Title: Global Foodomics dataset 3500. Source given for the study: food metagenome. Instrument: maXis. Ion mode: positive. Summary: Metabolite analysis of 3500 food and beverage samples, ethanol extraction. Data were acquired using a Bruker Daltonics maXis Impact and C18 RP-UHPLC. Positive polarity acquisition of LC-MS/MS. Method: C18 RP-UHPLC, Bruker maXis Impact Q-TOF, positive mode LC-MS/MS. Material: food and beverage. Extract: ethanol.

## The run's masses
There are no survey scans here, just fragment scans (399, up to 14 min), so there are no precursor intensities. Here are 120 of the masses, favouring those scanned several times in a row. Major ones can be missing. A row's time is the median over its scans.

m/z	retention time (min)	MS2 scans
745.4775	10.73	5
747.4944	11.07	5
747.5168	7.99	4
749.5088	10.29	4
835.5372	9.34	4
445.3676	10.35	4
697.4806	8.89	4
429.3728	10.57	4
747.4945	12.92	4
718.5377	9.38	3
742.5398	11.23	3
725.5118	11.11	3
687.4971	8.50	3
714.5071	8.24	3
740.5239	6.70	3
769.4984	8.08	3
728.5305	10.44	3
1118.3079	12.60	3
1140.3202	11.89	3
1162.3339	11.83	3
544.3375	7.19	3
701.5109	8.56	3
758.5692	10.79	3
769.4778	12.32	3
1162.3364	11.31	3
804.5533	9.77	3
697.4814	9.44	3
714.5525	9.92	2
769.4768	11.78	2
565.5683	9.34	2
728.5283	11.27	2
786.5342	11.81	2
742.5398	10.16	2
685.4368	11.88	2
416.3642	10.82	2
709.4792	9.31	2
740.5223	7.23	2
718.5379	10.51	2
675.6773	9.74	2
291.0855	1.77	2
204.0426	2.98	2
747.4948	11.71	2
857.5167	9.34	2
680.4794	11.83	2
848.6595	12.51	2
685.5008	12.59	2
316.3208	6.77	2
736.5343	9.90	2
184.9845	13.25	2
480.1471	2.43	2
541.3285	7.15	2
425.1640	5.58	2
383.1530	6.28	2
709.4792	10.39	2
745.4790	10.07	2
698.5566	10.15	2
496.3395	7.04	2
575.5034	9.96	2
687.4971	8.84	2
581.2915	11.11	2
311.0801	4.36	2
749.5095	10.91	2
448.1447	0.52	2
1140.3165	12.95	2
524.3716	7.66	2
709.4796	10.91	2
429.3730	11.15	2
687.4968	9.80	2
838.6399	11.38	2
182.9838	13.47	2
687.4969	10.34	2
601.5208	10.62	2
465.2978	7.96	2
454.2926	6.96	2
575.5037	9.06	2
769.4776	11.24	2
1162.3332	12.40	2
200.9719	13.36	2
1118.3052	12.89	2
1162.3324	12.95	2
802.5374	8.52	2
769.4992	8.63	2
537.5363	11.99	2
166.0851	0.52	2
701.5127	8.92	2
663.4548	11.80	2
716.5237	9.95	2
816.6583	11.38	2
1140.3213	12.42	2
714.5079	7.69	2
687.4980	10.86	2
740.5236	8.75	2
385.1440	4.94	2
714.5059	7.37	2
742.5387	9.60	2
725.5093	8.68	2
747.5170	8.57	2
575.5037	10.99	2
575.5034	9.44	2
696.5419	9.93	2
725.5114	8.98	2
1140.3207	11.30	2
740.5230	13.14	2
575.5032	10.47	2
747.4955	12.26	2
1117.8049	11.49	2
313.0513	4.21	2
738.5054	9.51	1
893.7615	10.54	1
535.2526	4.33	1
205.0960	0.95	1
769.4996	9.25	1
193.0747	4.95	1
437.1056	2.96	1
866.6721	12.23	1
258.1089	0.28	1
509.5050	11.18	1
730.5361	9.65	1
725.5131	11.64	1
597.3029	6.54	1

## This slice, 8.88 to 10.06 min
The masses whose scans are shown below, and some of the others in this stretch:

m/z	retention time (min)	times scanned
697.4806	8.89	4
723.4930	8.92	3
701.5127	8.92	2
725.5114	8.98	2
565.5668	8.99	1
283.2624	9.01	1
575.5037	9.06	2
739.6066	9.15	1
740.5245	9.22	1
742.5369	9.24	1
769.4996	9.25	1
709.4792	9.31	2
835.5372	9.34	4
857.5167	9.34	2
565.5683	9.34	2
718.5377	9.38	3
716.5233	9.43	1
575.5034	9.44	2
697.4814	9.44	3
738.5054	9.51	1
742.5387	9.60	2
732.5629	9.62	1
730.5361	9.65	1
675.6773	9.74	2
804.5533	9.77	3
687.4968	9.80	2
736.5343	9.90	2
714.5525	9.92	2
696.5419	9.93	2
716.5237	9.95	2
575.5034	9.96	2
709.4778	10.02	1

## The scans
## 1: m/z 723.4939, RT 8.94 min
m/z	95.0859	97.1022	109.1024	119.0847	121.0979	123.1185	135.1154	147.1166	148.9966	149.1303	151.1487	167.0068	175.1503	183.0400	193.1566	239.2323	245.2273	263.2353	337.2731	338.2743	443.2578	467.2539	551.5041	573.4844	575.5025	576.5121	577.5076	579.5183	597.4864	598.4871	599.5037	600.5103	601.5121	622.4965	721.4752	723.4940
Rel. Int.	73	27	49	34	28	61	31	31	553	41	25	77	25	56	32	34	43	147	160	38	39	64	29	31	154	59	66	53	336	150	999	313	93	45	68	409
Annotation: Ion C41H72O8P+, likely [M+H]+ of C41H71O8P; structure open. This scan alone may not settle the call. (p = 0.89).
Candidates for C41H71O8P [M+H]+, with the chance of each: 38% CCC=CCC=CCC=CCCCCCCCC(=O)OC(COC(=O)CCCCCCCC=CCC=CCCCCC)COP(=O)(O)OCC; 62% other
Annotated peaks: 95.0859 = C7H11+; 149.1303 = C11H17+; 183.0400 = C5H12O5P+; 263.2353 = C18H31O+; 337.2731 = C21H37O3+; 467.2539 = C25H40O6P+; 575.5025 = C37H67O4+; 599.5037 = C39H67O4+; 723.4940 = C41H72O8P+ (precursor)

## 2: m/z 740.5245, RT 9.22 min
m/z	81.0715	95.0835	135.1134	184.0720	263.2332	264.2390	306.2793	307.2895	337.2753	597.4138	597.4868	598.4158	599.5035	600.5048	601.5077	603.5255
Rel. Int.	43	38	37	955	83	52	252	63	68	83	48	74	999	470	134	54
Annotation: The ion is C41H75NO8P+. (p = 1.00). Class: Glycerophospholipids.
Annotated peaks: 184.0720 = C5H15NO4P+; 263.2332 = C18H31O+; 306.2793 = C20H36NO+; 598.4158 = C33H61NO6P+; 599.5035 = C39H67O4+

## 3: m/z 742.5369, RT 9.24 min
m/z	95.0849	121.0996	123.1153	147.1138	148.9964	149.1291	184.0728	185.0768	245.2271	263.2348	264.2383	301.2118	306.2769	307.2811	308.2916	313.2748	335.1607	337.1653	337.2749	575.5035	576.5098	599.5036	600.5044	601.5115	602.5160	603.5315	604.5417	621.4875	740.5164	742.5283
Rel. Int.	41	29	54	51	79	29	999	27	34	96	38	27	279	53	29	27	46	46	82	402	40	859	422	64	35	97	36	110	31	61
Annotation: The ion is C41H77NO8P+. (p = 0.92). Class: Glycerophospholipids. This scan alone may not settle the call.
Annotated peaks: 95.0849 = C7H11+; 123.1153 = C9H15+; 263.2348 = C18H31O+; 306.2769 = C20H36NO+; 575.5035 = C37H67O4+; 599.5036 = C39H67O4+; 601.5115 = C39H69O4+; 603.5315 = C39H71O4+; 742.5283 = C41H77NO8P+ (precursor)

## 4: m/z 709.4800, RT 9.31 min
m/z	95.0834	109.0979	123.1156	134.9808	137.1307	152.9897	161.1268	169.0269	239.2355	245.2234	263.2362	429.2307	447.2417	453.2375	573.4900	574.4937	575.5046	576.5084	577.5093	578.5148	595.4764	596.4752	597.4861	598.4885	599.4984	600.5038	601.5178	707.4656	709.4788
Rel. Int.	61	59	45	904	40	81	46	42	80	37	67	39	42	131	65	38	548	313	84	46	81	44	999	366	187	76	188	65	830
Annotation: Ion C38H71NaO8P+, likely [M+Na]+ of C38H71O8P; structure open. (p = 0.91). Class: Glycerophospholipids.
Annotated peaks: 123.1156 = C9H15+; 134.9808 = CH5NaO4P+; 239.2355 = C16H31O+; 263.2362 = C18H31O+; 447.2417 = C20H41NaO7P+; 453.2375 = C22H39NaO6P+; 575.5046 = C37H67O4+; 599.4984 = C37H68NaO4+; 601.5178 = C37H70NaO4+; 709.4788 = C38H71NaO8P+ (precursor)

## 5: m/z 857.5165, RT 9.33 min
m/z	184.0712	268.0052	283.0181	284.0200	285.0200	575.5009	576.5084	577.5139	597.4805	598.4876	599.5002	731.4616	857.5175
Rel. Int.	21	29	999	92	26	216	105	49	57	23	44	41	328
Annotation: Ion C43H79NaO13P+, likely [M+Na]+ of C43H79O13P; structure open. (p = 0.98)

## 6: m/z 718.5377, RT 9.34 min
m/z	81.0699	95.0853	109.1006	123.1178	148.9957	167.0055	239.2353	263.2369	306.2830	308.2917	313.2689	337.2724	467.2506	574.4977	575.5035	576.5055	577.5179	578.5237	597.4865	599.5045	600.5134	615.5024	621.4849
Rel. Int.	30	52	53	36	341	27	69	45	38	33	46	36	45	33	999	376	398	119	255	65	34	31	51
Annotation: Lipid: PE 34:1 (C39H76NO8P, [M+H]+).
Annotated peaks: 95.0853 = C7H11+; 109.1006 = C8H13+; 239.2353 = C16H31O+; 263.2369 = C18H31O+; 313.2689 = C19H37O3+; 575.5035 = C37H67O4+; 577.5179 = C37H69O4+; 597.4865 = C32H70O7P+; 621.4849 = C34H70O7P+

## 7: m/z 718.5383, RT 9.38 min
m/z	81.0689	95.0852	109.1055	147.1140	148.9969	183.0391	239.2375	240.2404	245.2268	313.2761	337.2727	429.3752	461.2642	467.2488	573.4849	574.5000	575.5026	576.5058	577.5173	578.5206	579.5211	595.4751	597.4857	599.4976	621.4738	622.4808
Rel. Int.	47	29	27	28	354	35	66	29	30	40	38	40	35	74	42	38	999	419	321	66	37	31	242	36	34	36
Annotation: [M+H]+ of PE 34:1, C39H76NO8P (rule-based lipid annotation).
Annotated peaks: 81.0689 = C6H9+; 239.2375 = C16H31O+; 573.4849 = C37H65O4+; 575.5026 = C37H67O4+; 577.5173 = C37H69O4+; 597.4857 = C32H70O7P+

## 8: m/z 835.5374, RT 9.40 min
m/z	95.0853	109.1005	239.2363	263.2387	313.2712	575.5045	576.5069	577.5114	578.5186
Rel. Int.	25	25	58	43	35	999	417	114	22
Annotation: Elutes with scan 5, and the two masses fit one molecule, C43H79O13P, as [M+Na]+ there and [M+H]+ here. Tentatively the lipid PI 34:2 (C43H79O13P, [M+H]+). (p = 0.64).
Annotated peaks: 239.2363 = C16H31O+; 575.5045 = C37H67O4+

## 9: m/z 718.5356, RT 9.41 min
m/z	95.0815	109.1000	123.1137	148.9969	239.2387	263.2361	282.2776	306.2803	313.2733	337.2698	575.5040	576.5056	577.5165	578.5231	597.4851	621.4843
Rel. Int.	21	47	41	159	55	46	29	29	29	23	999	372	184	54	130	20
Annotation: The ion is C39H77NO8P+. (p = 0.93).
Annotated peaks: 109.1000 = C8H13+; 263.2361 = C18H31O+; 575.5040 = C37H67O4+; 577.5165 = C37H69O4+; 578.5231 = C33H73NO4P+; 597.4851 = C32H70O7P+

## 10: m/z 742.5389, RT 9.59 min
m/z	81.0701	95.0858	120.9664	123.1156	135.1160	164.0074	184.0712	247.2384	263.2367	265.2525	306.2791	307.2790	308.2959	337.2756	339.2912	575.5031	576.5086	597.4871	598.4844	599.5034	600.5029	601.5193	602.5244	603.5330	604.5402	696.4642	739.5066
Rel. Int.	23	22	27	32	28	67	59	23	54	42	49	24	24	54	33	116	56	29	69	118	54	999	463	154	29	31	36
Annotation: The ion is C41H77NO8P+. (p = 0.99). Class: Glycerophospholipids.
Annotated peaks: 184.0712 = C5H15NO4P+; 263.2367 = C18H31O+; 265.2525 = C18H33O+; 306.2791 = C20H36NO+; 575.5031 = C37H67O4+; 599.5034 = C39H67O4+; 600.5029 = C35H71NO4P+; 601.5193 = C39H69O4+; 603.5330 = C39H71O4+

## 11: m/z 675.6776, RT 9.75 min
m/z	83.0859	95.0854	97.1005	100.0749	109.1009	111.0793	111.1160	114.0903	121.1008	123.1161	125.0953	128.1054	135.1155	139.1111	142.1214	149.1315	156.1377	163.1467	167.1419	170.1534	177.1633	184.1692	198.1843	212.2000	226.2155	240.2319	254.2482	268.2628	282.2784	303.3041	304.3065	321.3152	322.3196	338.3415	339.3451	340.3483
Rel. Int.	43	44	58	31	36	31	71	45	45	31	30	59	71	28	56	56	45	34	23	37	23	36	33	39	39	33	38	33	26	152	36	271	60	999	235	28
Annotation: The ion is C44H87N2O2+. (p = 0.99). Class: Fatty Acyls.
Annotated peaks: 83.0859 = C6H11+; 95.0854 = C7H11+; 97.1005 = C7H13+; 111.1160 = C8H15+; 114.0903 = C6H12NO+; 121.1008 = C9H13+; 128.1054 = C7H14NO+; 135.1155 = C10H15+; 142.1214 = C8H16NO+; 149.1315 = C11H17+; 156.1377 = C9H18NO+; 303.3041 = C22H39+; 321.3152 = C22H41O+; 338.3415 = C22H44NO+

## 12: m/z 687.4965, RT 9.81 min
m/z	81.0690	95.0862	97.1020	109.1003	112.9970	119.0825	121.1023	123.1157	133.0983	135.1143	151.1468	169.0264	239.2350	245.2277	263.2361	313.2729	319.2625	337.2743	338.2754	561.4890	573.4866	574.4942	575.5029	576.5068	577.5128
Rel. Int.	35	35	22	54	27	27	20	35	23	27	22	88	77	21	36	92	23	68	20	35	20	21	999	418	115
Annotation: Ion C38H72O8P+, likely [M+H]+ of C38H71O8P; structure open. (p = 0.98).
Annotated peaks: 109.1003 = C8H13+; 239.2350 = C16H31O+; 313.2729 = C19H37O3+; 337.2743 = C21H37O3+; 575.5029 = C37H67O4+

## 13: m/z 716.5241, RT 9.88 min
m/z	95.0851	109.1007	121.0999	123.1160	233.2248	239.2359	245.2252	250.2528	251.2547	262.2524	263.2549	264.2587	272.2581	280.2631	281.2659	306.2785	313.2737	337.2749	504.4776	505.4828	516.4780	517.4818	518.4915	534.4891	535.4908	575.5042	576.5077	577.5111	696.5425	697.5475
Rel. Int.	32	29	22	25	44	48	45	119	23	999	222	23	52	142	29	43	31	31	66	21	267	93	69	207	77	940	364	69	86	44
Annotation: Level 3: PE 34:2 | C39H74NO8P | [M+H]+.
Annotated peaks: 233.2248 = C17H29+; 239.2359 = C16H31O+; 245.2252 = C18H29+; 250.2528 = C17H32N+; 262.2524 = C18H32N+; 272.2581 = C16H34NO2+; 280.2631 = C18H34NO+; 306.2785 = C20H36NO+; 504.4776 = C33H62NO2+; 518.4915 = C34H64NO2+; 575.5042 = C37H67O4+

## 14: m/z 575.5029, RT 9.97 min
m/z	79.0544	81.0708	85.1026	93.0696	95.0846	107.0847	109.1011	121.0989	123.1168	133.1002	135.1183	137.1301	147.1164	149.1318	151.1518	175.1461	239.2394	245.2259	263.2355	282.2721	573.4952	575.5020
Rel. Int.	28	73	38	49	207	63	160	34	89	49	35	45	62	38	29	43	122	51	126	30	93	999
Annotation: Ion C37H67O4+, likely [M+H-H2O]+ of C37H68O5; structure open. (p = 0.90).
Annotated peaks: 79.0544 = C6H7+; 81.0708 = C6H9+; 93.0696 = C7H9+; 95.0846 = C7H11+; 107.0847 = C8H11+; 109.1011 = C8H13+; 123.1168 = C9H15+; 133.1002 = C10H13+; 147.1164 = C11H15+; 149.1318 = C11H17+; 175.1461 = C13H19+; 245.2259 = C18H29+; 263.2355 = C18H31O+

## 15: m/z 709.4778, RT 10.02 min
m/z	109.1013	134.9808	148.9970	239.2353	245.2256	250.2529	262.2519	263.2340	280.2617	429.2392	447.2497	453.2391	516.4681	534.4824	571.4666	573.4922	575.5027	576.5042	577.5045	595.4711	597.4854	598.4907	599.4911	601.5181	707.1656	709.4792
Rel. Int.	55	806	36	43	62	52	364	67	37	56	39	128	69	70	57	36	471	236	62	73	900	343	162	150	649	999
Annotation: Best ion formula, uncertain: C38H71NaO8P+.

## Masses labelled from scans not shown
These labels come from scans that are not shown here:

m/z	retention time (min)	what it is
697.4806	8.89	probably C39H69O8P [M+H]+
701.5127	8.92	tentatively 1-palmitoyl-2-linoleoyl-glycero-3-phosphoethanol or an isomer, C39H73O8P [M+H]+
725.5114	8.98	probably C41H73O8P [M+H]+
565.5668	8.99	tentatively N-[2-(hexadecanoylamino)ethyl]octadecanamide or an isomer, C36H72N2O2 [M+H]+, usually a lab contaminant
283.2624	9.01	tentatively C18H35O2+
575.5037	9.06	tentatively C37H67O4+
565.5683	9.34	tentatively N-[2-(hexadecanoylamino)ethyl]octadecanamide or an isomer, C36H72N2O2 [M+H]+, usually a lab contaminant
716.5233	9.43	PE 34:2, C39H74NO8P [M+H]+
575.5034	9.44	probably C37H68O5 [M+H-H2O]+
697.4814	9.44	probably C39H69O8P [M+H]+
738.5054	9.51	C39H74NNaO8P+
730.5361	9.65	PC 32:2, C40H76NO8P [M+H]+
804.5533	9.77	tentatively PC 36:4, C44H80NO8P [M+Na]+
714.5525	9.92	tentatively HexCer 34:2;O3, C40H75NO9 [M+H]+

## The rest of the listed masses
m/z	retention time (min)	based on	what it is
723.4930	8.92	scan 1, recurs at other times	probably C41H71O8P [M+H]+ (perhaps background, or a peak's tail)
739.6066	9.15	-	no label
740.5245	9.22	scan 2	C41H75NO8P+
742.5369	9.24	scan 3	probably C41H77NO8P+
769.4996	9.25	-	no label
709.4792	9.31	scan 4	probably C38H71O8P [M+Na]+
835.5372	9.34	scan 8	tentatively PI 34:2, C43H79O13P [M+H]+
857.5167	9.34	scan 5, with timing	probably [M+Na]+ of the molecule that gives 835.5372 (tentatively PI 34:2)
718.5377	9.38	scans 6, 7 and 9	PE 34:1, C39H76NO8P [M+H]+
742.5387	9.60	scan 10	C41H77NO8P+
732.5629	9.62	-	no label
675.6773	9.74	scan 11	C44H87N2O2+
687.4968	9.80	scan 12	probably C38H71O8P [M+H]+
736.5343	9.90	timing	probably [M+Na]+ of the molecule that gives 714.5525 (tentatively HexCer 34:2;O3)
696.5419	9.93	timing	probably [M+H-H2O]+ of the molecule that gives 714.5525 (tentatively HexCer 34:2;O3)
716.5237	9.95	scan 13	PE 34:2, C39H74NO8P [M+H]+
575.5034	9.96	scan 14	probably C37H68O5 [M+H-H2O]+
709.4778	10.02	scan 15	tentatively C38H71NaO8P+

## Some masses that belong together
- At 9.34 min, 2 masses probably come from one molecule, tentatively PI 34:2 (C43H79O13P): 835.5372 [M+H]+ and 857.5167 [M+Na]+.
- At 9.92 min, 3 masses probably come from one molecule, tentatively HexCer 34:2;O3 (C40H75NO9): 714.5525 [M+H]+, 736.5343 [M+Na]+ and 696.5419 [M+H-H2O]+.